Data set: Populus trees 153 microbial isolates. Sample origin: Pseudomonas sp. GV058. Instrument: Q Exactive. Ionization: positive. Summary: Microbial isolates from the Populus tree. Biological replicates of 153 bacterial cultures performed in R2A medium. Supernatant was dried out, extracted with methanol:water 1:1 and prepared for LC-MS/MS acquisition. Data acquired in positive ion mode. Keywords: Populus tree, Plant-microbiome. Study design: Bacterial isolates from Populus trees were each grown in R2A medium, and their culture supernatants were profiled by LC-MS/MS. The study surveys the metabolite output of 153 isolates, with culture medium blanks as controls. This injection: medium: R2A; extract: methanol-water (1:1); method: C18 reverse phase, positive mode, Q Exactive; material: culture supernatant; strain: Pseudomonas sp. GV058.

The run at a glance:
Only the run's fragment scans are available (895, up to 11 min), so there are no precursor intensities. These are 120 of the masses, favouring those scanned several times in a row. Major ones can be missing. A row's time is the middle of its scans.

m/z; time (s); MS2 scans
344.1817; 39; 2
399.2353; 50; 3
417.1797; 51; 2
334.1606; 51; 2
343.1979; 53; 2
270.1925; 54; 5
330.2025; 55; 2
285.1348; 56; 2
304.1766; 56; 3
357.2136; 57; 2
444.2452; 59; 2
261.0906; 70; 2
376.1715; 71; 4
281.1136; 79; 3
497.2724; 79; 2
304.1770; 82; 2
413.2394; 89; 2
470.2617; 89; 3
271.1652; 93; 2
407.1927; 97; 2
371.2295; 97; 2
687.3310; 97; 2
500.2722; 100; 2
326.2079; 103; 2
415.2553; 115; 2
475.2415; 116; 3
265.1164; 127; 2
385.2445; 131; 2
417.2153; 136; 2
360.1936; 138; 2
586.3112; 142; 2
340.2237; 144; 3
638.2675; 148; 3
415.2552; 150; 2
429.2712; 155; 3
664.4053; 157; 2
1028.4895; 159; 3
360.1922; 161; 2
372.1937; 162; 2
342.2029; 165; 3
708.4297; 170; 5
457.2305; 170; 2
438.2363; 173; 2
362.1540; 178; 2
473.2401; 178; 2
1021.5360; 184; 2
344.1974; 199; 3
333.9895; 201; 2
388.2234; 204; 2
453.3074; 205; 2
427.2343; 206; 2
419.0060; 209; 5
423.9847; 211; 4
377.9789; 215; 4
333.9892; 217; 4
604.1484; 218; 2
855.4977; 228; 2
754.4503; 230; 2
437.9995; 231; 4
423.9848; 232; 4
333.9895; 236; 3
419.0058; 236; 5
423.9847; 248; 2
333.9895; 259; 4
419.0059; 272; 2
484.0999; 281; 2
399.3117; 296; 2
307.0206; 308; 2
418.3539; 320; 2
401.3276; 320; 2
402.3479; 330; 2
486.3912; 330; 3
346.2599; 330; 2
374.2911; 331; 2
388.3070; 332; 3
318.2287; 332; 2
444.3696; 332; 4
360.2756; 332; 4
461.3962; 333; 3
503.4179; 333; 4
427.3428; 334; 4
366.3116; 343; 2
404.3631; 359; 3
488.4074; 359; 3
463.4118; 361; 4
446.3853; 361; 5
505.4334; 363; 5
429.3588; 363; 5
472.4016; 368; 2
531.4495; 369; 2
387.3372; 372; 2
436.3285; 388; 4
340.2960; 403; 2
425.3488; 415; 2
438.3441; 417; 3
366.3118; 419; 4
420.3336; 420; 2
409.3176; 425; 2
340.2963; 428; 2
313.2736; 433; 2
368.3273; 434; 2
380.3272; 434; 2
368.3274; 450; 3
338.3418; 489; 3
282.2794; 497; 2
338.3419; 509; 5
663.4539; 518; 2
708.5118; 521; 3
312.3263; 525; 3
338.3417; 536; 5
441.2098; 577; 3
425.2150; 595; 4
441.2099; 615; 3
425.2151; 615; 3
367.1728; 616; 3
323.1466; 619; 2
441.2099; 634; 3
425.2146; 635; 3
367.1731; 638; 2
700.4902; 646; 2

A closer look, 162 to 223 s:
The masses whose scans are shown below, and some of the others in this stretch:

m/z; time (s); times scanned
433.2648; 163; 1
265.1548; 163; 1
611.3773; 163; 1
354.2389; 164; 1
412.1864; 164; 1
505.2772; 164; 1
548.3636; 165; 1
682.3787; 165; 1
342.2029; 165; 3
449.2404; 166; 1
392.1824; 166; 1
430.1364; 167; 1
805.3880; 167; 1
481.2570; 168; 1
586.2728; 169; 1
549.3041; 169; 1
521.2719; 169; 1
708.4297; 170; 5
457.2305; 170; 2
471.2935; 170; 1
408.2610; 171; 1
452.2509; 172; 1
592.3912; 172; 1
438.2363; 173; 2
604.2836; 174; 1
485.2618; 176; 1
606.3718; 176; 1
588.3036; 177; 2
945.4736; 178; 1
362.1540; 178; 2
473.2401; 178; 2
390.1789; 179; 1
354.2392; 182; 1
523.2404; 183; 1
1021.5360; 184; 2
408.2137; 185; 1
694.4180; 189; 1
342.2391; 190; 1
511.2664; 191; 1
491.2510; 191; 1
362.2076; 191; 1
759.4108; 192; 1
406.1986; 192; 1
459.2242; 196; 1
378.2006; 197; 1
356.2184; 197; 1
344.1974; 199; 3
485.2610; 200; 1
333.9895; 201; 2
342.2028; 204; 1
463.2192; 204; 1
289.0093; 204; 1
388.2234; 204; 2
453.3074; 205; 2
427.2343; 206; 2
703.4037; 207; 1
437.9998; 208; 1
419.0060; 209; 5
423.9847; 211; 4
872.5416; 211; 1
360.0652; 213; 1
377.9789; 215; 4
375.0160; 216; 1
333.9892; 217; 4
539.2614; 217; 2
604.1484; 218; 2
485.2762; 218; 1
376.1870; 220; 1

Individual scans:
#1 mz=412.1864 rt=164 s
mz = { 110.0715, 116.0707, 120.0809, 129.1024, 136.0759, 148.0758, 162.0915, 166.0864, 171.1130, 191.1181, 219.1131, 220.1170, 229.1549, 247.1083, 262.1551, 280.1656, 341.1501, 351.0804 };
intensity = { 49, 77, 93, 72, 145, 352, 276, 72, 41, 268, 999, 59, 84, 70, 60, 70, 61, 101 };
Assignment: C22H26N3O5+; most likely C22H25N3O5 as [M+H]+. No structure assigned. Confidence 0.77.
Peaks:
341.1501 C19H21N2O4+ (C3H5NO lost)
280.1656 C14H22N3O3+ (C8H4O2 lost)
262.1551 C14H20N3O2+ (C8H6O3 lost)
247.1083 C13H15N2O3+ (C9H11NO2 lost)
219.1131 C12H15N2O2+ (C10H11NO3 lost)
191.1181 C11H15N2O+
171.1130 C8H15N2O2+
166.0864 C9H12NO2+
162.0915 C10H12NO+
148.0758 C9H10NO+
136.0759 C8H10NO+
120.0809 C8H10N+
116.0707 C5H10NO2+
110.0715 C5H8N3+

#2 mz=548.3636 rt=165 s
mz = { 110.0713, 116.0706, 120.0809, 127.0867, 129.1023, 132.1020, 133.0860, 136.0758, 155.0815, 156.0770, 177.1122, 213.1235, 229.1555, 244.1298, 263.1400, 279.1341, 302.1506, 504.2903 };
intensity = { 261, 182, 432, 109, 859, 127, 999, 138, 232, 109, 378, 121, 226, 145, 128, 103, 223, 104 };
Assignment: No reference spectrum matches. No confident formula. By mass alone: 156.0770 C6H10N3O2+, 155.0815 C7H11N2O2+, 136.0758 C8H10NO+, 133.0860 C6H13O3+, 132.1020 C6H14NO2+, 127.0867 C6H11N2O+, 120.0809 C8H10N+, 116.0706 C5H10NO2+, 110.0713 C5H8N3+. Commonly read as 133.0860 (polyethylene glycol unit), 120.0809 (phenylalanine immonium), 110.0713 (histidine immonium), though other structures fit.

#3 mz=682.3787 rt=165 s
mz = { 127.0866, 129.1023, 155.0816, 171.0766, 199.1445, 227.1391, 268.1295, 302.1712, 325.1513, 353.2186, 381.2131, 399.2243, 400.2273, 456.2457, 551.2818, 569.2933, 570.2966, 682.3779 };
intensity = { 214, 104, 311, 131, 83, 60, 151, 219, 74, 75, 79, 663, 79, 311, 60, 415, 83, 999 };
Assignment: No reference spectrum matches. No confident formula. By mass alone: 171.0766 C7H11N2O3+, 155.0816 C7H11N2O2+, 127.0866 C6H11N2O+.

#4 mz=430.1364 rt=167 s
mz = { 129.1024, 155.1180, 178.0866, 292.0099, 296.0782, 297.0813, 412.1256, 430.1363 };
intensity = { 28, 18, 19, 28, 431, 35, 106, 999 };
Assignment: Tentatively O=c1[nH]c(=O)c2nc(-c3c[nH]c4ccccc34)c(=O)n(CC(O)C(O)C(O)CO)c2[nH]1 (C19H19N5O7, [M+H]+). Confidence 0.60. Likely class: Pteridines and derivatives.
Peaks:
430.1363 C19H20N5O7+ precursor
412.1256 C19H18N5O6+ (H2O lost)
296.0782 C14H10N5O3+ (C5H10O4 lost)
178.0866 C10H12NO2+
Candidates for C19H19N5O7 [M+H]+, with the chance of each:
O=c1[nH]c(=O)c2nc(-c3c[nH]c4ccccc34)c(=O)n(CC(O)C(O)C(O)CO)c2[nH]1 60%
something else 40%

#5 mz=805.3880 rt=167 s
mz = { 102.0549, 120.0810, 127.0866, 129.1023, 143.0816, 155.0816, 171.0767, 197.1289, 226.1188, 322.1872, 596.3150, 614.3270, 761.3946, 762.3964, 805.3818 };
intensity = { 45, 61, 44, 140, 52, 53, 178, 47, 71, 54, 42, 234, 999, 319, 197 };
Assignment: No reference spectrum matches. No confident formula. By mass alone: 171.0767 C7H11N2O3+, 155.0816 C7H11N2O2+, 143.0816 C6H11N2O2+, 120.0810 C8H10N+.

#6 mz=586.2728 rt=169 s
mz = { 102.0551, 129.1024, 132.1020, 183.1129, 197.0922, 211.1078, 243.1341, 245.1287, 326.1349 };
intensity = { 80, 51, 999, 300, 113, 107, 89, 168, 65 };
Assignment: Tentative composition C25H40N5O11+. This ion alone may not settle the call. Confidence 0.63.
Peaks:
326.1349 C14H20N3O6+
245.1287 C14H17N2O2+
243.1341 C11H19N2O4+
211.1078 C10H15N2O3+
197.0922 C9H13N2O3+
183.1129 C9H15N2O2+
132.1020 C6H14NO2+
102.0551 C4H8NO2+

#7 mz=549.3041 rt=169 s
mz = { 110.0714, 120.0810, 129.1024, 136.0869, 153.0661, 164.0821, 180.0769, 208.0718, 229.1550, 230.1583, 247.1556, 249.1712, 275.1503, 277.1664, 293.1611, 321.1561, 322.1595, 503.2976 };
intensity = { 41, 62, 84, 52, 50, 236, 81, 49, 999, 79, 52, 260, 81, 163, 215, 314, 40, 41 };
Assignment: C26H41N6O7+; most likely C26H40N6O7 as [M+H]+. No structure assigned. Confidence 0.88.
Peaks:
503.2976 C25H39N6O5+ (CH2O2 lost)
321.1561 C15H21N4O4+
293.1611 C14H21N4O3+
277.1664 C14H21N4O2+
249.1712 C13H21N4O+
247.1556 C13H19N4O+
229.1550 C11H21N2O3+
208.0718 C9H10N3O3+
180.0769 C8H10N3O2+
164.0821 C8H10N3O+
153.0661 C7H9N2O2+
136.0869 C7H10N3+
120.0810 C8H10N+
110.0714 C5H8N3+

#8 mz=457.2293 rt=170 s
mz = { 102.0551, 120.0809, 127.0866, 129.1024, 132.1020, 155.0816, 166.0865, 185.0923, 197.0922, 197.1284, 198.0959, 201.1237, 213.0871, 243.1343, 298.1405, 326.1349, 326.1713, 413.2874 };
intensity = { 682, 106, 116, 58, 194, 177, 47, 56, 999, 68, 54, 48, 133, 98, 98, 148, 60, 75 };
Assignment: C20H33N4O8+; most likely C20H32N4O8 as [M+H]+. No structure assigned. Confidence 0.85.
Peaks:
326.1713 C15H24N3O5+ (C5H9NO3 lost)
326.1349 C14H20N3O6+ (C6H13NO2 lost)
298.1405 C13H20N3O5+ (C7H13NO3 lost)
243.1343 C11H19N2O4+
213.0871 C9H13N2O4+
201.1237 C9H17N2O3+
197.1284 C10H17N2O2+
197.0922 C9H13N2O3+
185.0923 C8H13N2O3+
166.0865 C9H12NO2+
155.0816 C7H11N2O2+
132.1020 C6H14NO2+
127.0866 C6H11N2O+
120.0809 C8H10N+
102.0551 C4H8NO2+

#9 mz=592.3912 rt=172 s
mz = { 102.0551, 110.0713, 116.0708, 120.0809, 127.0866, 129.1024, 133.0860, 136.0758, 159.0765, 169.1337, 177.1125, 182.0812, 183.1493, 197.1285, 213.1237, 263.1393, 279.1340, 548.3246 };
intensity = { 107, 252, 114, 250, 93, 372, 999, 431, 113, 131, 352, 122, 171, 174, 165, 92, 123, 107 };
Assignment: Tentative composition C26H58NO13+. A better scan would help confirm this. Confidence 0.74.
Peaks:
182.0812 C9H12NO3+
177.1125 C8H17O4+
133.0860 C6H13O3+

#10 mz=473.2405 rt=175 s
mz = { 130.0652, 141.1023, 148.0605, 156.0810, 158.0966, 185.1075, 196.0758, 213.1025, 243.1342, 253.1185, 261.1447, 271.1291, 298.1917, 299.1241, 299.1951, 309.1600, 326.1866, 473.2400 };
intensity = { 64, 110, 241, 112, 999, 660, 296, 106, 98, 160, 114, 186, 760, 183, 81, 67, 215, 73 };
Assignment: C24H33N4O6+; most likely C24H32N4O6 as [M+H]+. No structure assigned. Confidence 0.98.
Peaks:
473.2400 C24H33N4O6+ precursor
326.1866 C19H24N3O2+ (C5H9NO4 lost)
309.1600 C19H21N2O2+ (C5H12N2O4 lost)
299.1241 C13H19N2O6+ (C11H14N2 lost)
298.1917 C18H24N3O+ (C6H9NO5 lost)
271.1291 C12H19N2O5+
261.1447 C11H21N2O5+
253.1185 C12H17N2O4+
243.1342 C11H19N2O4+
213.1025 C13H13N2O+
196.0758 C13H10NO+
185.1075 C12H13N2+
158.0966 C11H12N+
156.0810 C11H10N+
148.0605 C5H10NO4+
141.1023 C7H13N2O+
130.0652 C9H8N+

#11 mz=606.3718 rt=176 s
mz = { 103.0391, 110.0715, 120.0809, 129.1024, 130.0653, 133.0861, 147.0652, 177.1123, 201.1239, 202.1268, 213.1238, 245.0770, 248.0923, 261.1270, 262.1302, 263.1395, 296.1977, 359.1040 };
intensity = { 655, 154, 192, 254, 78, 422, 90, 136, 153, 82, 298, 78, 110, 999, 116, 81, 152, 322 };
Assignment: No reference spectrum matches. Candidate ion formulas, none certain: C27H52N5O10+ 0.09. By mass alone: 147.0652 C6H11O4+, 133.0861 C6H13O3+, 130.0653 C9H8N+, 120.0809 C8H10N+, 110.0715 C5H8N3+, 103.0391 C4H7O3+. Commonly read as 133.0861 (polyethylene glycol unit), 120.0809 (phenylalanine immonium), 110.0715 (histidine immonium), though other structures fit.

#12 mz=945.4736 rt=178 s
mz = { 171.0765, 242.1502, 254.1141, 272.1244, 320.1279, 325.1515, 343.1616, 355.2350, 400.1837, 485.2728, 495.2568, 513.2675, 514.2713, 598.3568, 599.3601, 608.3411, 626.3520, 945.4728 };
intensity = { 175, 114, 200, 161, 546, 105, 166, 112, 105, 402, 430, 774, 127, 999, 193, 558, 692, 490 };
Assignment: Tentative composition C48H65N8O12+. This ion alone may not settle the call. Confidence 0.72.
Peaks:
945.4728 C48H65N8O12+ precursor
400.1837 C16H26N5O7+
320.1279 C20H18NO3+
272.1244 C11H18N3O5+
242.1502 C11H20N3O3+
171.0765 C7H11N2O3+

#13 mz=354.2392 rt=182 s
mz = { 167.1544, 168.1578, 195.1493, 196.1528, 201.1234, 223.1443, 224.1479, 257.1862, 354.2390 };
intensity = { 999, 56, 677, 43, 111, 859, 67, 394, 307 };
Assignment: C18H32N3O4+; most likely C18H31N3O4 as [M+H]+. No structure assigned. Confidence 0.92. Likely class: Carboxylic acids and derivatives.
Peaks:
354.2390 C18H32N3O4+ precursor
257.1862 C13H25N2O3+ (C5H7NO lost)
223.1443 C12H19N2O2+ (C6H13NO2 lost)
201.1234 C9H17N2O3+ (C9H15NO lost)
195.1493 C11H19N2O+ (C7H13NO3 lost)
167.1544 C10H19N2+ (C8H13NO4 lost)

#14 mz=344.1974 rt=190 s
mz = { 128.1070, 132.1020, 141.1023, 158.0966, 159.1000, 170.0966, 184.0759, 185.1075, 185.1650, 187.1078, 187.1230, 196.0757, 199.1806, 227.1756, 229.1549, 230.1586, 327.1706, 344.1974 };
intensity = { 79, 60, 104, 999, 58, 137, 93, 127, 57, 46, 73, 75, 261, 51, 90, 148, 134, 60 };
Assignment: C19H26N3O3+; most likely C19H25N3O3 as [M+H]+. No structure assigned. Confidence 0.95.
Peaks:
344.1974 C19H26N3O3+ precursor
327.1706 C19H23N2O3+ (NH3 lost)
229.1549 C11H21N2O3+ (C8H5N lost)
196.0757 C13H10NO+ (C6H16N2O2 lost)
187.1230 C12H15N2+ (C7H11NO3 lost)
187.1078 C8H15N2O3+ (C11H11N lost)
185.1650 C10H21N2O+ (C9H5NO2 lost)
185.1075 C12H13N2+ (C7H13NO3 lost)
184.0759 C12H10NO+ (C7H16N2O2 lost)
170.0966 C12H12N+ (C7H14N2O3 lost)
158.0966 C11H12N+ (C8H14N2O3 lost)
141.1023 C7H13N2O+
132.1020 C6H14NO2+
128.1070 C7H14NO+

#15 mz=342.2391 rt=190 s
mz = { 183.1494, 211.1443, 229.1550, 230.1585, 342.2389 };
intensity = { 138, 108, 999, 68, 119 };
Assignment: diprotin A, CCC(C)C(N)C(=O)N1CCCC1C(=O)NC(C(=O)O)C(C)CC or a close isomer (C17H31N3O4, [M+H]+). Confidence 0.98. Likely class: Carboxylic acids and derivatives.
Peaks:
342.2389 C17H32N3O4+ precursor
229.1550 C11H21N2O3+ (C6H11NO lost)
211.1443 C11H19N2O2+ (C6H13NO2 lost)
183.1494 C10H19N2O+ (C7H13NO3 lost)
Candidates for C17H31N3O4 [M+H]+, with the chance of each:
diprotin A, CCC(C)C(N)C(=O)N1CCCC1C(=O)NC(C(=O)O)C(C)CC 20%
Leu-Pro-Ile, CCC(C)C(NC(=O)C1CCCN1C(=O)C(N)CC(C)C)C(=O)O 7%
Ile-Pro-Leu, CCC(C)C(N)C(=O)N1CCCC1C(=O)NC(CC(C)C)C(=O)O 6%
Leu-Pro-Leu, CC(C)CC(N)C(=O)N1CCCC1C(=O)NC(CC(C)C)C(=O)O 5%
something else 62%

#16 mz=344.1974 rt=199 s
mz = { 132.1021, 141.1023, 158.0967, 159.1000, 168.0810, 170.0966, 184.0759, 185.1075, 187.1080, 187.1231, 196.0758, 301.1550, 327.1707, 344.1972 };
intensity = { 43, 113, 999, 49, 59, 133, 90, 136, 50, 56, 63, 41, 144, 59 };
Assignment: Composition C19H26N3O3+; not identified further. Confidence 1.00. Likely class: Carboxylic acids and derivatives.
Peaks:
344.1972 C19H26N3O3+ precursor
327.1707 C19H23N2O3+ (NH3 lost)
301.1550 C17H21N2O3+ (C2H5N lost)
196.0758 C13H10NO+ (C6H16N2O2 lost)
187.1231 C12H15N2+ (C7H11NO3 lost)
187.1080 C8H15N2O3+ (C11H11N lost)
185.1075 C12H13N2+ (C7H13NO3 lost)
184.0759 C12H10NO+ (C7H16N2O2 lost)
170.0966 C12H12N+ (C7H14N2O3 lost)
168.0810 C12H10N+ (C7H16N2O3 lost)
158.0967 C11H12N+ (C8H14N2O3 lost)
141.1023 C7H13N2O+
132.1021 C6H14NO2+

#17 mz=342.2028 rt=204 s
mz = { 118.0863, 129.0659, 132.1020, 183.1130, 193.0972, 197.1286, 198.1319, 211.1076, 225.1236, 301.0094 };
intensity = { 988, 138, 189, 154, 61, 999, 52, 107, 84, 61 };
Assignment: Tentative composition C16H28N3O5+. Confidence 0.85.
Peaks:
225.1236 C11H17N2O3+ (C5H11NO2 lost)
211.1076 C10H15N2O3+ (C6H13NO2 lost)
197.1286 C10H17N2O2+ (C6H11NO3 lost)
193.0972 C10H13N2O2+ (C6H15NO3 lost)
183.1130 C9H15N2O2+ (C7H13NO3 lost)
132.1020 C6H14NO2+
129.0659 C5H9N2O2+
118.0863 C5H12NO2+

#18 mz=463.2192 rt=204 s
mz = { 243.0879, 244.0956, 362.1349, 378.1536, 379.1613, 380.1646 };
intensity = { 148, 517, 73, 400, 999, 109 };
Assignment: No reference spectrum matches. Candidate ion formulas, none certain: C22H31N4O7+ 0.28.

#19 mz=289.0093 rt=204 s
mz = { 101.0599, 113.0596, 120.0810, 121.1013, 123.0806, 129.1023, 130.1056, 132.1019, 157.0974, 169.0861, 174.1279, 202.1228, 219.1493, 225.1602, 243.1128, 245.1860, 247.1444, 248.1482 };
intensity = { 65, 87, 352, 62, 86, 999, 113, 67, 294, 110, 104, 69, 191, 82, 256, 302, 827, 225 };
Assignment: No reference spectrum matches. No confident formula. By mass alone: 113.0596 C6H9O2+.

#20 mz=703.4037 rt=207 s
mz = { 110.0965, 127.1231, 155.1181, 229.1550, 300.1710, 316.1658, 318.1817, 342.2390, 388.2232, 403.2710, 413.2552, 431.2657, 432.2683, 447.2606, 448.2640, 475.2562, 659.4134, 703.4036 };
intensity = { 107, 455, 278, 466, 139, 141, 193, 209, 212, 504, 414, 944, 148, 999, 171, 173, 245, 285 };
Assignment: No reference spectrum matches. No confident formula. Mass differences fit CO2 to 659.4134. By mass alone: 155.1181 C8H15N2O+, 127.1231 C7H15N2+, 110.0965 C7H12N+.

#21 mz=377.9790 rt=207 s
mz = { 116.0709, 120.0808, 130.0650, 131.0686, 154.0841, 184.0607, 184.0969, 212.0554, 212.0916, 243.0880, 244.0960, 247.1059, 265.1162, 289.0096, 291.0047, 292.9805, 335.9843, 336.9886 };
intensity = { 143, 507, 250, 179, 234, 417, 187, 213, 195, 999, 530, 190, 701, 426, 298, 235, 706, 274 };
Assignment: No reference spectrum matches. No confident formula. By mass alone: 130.0650 C9H8N+, 120.0808 C8H10N+, 116.0709 C5H10NO2+. Commonly read as 130.0650 (indole methylene), 120.0808 (phenylalanine immonium), though other structures fit.

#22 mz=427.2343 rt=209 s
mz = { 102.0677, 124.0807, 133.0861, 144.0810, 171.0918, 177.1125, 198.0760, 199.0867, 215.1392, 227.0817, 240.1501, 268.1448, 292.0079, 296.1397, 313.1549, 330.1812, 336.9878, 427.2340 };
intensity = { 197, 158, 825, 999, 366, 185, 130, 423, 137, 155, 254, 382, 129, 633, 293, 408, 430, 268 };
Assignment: C23H31N4O4+; most likely C23H30N4O4 as [M+H]+. No structure assigned. Confidence 0.93. Likely class: Carboxylic acids and derivatives.
Peaks:
427.2340 C23H31N4O4+ precursor
330.1812 C18H24N3O3+ (C5H7NO lost)
313.1549 C18H21N2O3+ (C5H10N2O lost)
296.1397 C17H18N3O2+ (C6H13NO2 lost)
268.1448 C16H18N3O+ (C7H13NO3 lost)
240.1501 C15H18N3+ (C8H13NO4 lost)
227.0817 C13H11N2O2+
215.1392 C10H19N2O3+
199.0867 C12H11N2O+
198.0760 C9H12NO4+
171.0918 C11H11N2+
144.0810 C10H10N+

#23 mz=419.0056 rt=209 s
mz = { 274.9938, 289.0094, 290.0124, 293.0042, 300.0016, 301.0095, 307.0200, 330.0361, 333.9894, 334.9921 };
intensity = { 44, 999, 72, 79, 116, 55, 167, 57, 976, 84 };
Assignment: Probably not a sample metabolite as such: iron adduct ion, FeC17H15O9+. Confidence 0.53.

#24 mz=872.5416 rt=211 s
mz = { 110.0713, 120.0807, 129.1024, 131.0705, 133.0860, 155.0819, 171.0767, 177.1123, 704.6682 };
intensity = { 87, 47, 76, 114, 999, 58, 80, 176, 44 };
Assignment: Tentatively OCCOCCOCCOCCOCCOCCOCCOCCOCCOCCOCCOCCOCCOCCOCCOCCOCCOCCOCCO (C38H78O20, [M+NH4]+). A better scan would help confirm this. Confidence 0.52.
Peaks:
177.1123 C8H17O4+
133.0860 C6H13O3+
131.0705 C6H11O3+
Candidates for C38H78O20 [M+NH4]+, with the chance of each:
OCCOCCOCCOCCOCCOCCOCCOCCOCCOCCOCCOCCOCCOCCOCCOCCOCCOCCOCCO 52%
something else 48%

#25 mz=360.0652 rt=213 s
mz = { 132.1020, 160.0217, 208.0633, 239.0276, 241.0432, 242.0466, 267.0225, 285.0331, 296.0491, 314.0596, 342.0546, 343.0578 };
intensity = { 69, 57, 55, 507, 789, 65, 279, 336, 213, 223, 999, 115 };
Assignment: [M+H]+ of C16H13N3O5S, probably Indolokine A8, O=C(O)CNC(=O)C1=NC(C(=O)O)=C(c2c[nH]c3ccccc23)SC1. Confidence 0.74. Likely class: Carboxylic acids and derivatives.
Peaks:
342.0546 C16H12N3O4S+ (H2O lost)
314.0596 C15H12N3O3S+ (CH2O2 lost)
296.0491 C15H10N3O2S+ (CH2O2 + H2O lost)
285.0331 C14H9N2O3S+ (*C(=O)C1=NC(C(=O)O)=C(c2c[nH]c3ccccc23)SC1)
241.0432 C13H9N2OS+ (C3H5NO4 lost)
239.0276 C13H7N2OS+ (C3H7NO4 lost)
160.0217 C9H6NS+
Candidates for C16H13N3O5S [M+H]+, with the chance of each:
Indolokine A8, O=C(O)CNC(=O)C1=NC(C(=O)O)=C(c2c[nH]c3ccccc23)SC1 74%
something else 26%

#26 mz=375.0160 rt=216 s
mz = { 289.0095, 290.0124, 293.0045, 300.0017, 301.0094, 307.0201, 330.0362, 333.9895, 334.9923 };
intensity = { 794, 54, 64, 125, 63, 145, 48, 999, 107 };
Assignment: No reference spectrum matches. Candidate ion formulas, none certain: C16H6F3N4O2S+ 0.60. If right, neutral C16H5F3N4O2S, [M+H]+.

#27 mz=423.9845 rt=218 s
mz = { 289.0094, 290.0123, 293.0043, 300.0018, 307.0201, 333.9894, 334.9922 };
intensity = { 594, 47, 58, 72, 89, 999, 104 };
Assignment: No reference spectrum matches. Candidate ion formulas, none certain: C17H15BrNO5S+ 0.33.

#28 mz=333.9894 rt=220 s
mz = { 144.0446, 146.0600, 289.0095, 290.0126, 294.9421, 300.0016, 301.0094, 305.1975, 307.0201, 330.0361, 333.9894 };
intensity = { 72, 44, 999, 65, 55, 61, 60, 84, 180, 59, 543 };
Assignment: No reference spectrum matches. Candidate ion formulas, none certain: C15H13BrNOS+ 0.30.

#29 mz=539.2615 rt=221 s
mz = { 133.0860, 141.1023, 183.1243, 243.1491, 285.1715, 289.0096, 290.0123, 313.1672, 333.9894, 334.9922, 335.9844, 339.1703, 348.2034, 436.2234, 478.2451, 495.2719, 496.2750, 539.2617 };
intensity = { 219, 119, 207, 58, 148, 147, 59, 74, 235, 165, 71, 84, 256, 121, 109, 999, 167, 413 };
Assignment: C27H35N6O6+; most likely C27H34N6O6 as [M+H]+. No structure assigned. Confidence 0.91.
Peaks:
539.2617 C27H35N6O6+ precursor
495.2719 C26H35N6O4+ (CO2 lost)
478.2451 C26H32N5O4+ (CH3NO2 lost)
436.2234 C25H30N3O4+ (C2H5N3O2 lost)
348.2034 C17H26N5O3+ (C10H9NO3 lost)
339.1703 C20H23N2O3+
285.1715 C16H21N4O+
243.1491 C15H19N2O+
183.1243 C8H15N4O+
141.1023 C7H13N2O+

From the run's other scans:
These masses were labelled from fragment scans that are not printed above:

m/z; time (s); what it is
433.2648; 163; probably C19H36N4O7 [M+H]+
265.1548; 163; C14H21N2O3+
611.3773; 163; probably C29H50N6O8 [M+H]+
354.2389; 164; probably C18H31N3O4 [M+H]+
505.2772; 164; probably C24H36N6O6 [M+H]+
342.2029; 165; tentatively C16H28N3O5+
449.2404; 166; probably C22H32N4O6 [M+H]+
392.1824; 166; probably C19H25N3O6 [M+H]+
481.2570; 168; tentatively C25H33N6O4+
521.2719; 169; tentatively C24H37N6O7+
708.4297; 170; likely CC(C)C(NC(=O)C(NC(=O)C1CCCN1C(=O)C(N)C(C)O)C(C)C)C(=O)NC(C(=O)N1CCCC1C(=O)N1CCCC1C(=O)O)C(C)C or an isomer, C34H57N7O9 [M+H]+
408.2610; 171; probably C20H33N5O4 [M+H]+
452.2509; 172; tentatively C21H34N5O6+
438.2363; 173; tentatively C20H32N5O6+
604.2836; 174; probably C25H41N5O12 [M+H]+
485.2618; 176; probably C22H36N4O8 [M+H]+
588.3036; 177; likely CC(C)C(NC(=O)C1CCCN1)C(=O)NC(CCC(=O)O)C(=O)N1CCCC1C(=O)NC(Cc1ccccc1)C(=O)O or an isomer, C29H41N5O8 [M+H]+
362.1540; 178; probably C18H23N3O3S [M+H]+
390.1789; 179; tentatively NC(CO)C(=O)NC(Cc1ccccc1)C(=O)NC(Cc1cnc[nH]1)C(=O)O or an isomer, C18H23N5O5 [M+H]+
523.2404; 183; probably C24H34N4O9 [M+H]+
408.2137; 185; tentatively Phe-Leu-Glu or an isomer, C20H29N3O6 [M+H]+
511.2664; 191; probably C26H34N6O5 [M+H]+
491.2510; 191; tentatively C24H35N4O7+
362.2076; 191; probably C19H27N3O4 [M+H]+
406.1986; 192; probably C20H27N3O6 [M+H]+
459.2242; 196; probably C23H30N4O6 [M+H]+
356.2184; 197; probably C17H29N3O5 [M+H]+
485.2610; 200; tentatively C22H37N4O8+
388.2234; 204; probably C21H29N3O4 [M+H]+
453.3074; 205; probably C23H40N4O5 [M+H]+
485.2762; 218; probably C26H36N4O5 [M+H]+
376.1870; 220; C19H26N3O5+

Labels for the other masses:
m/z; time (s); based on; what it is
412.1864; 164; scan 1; probably C22H25N3O5 [M+H]+
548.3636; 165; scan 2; unassigned
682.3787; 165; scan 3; unassigned
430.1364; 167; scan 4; tentatively O=c1[nH]c(=O)c2nc(-c3c[nH]c4ccccc34)c(=O)n(CC(O)C(O)C(O)CO)c2[nH]1, C19H19N5O7 [M+H]+
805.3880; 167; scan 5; unassigned
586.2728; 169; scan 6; tentatively C25H40N5O11+
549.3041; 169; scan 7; probably C26H40N6O7 [M+H]+
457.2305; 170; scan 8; probably C20H32N4O8 [M+H]+
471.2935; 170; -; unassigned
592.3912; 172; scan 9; tentatively C26H58NO13+
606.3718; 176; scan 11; unassigned
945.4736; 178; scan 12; tentatively C48H65N8O12+
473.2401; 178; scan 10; probably C24H32N4O6 [M+H]+
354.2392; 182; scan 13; probably C18H31N3O4 [M+H]+
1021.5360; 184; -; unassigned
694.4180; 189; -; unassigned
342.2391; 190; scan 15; diprotin A or an isomer, C17H31N3O4 [M+H]+
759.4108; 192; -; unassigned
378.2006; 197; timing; probably [M+Na]+ of the molecule that gives 356.2184 (C17H29N3O5)
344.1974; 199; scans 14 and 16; probably C19H25N3O3 [M+H]+
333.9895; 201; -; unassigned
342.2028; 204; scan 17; tentatively C16H28N3O5+
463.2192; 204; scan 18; unassigned
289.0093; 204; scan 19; unassigned
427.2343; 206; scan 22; probably C23H30N4O4 [M+H]+
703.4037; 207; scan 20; unassigned
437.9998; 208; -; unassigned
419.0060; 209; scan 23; probably an iron adduct ion
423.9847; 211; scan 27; unassigned
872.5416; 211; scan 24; tentatively OCCOCCOCCOCCOCCOCCOCCOCCOCCOCCOCCOCCOCCOCCOCCOCCOCCOCCOCCO, C38H78O20 [M+NH4]+, usually a lab contaminant
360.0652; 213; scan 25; likely Indolokine A8, C16H13N3O5S [M+H]+
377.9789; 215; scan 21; unassigned
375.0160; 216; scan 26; unassigned
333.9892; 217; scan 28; unassigned
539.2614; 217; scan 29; probably C27H34N6O6 [M+H]+
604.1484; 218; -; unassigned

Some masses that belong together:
- At 197 s, 2 masses probably come from one molecule, C17H29N3O5: 356.2184 [M+H]+ and 378.2006 [M+Na]+.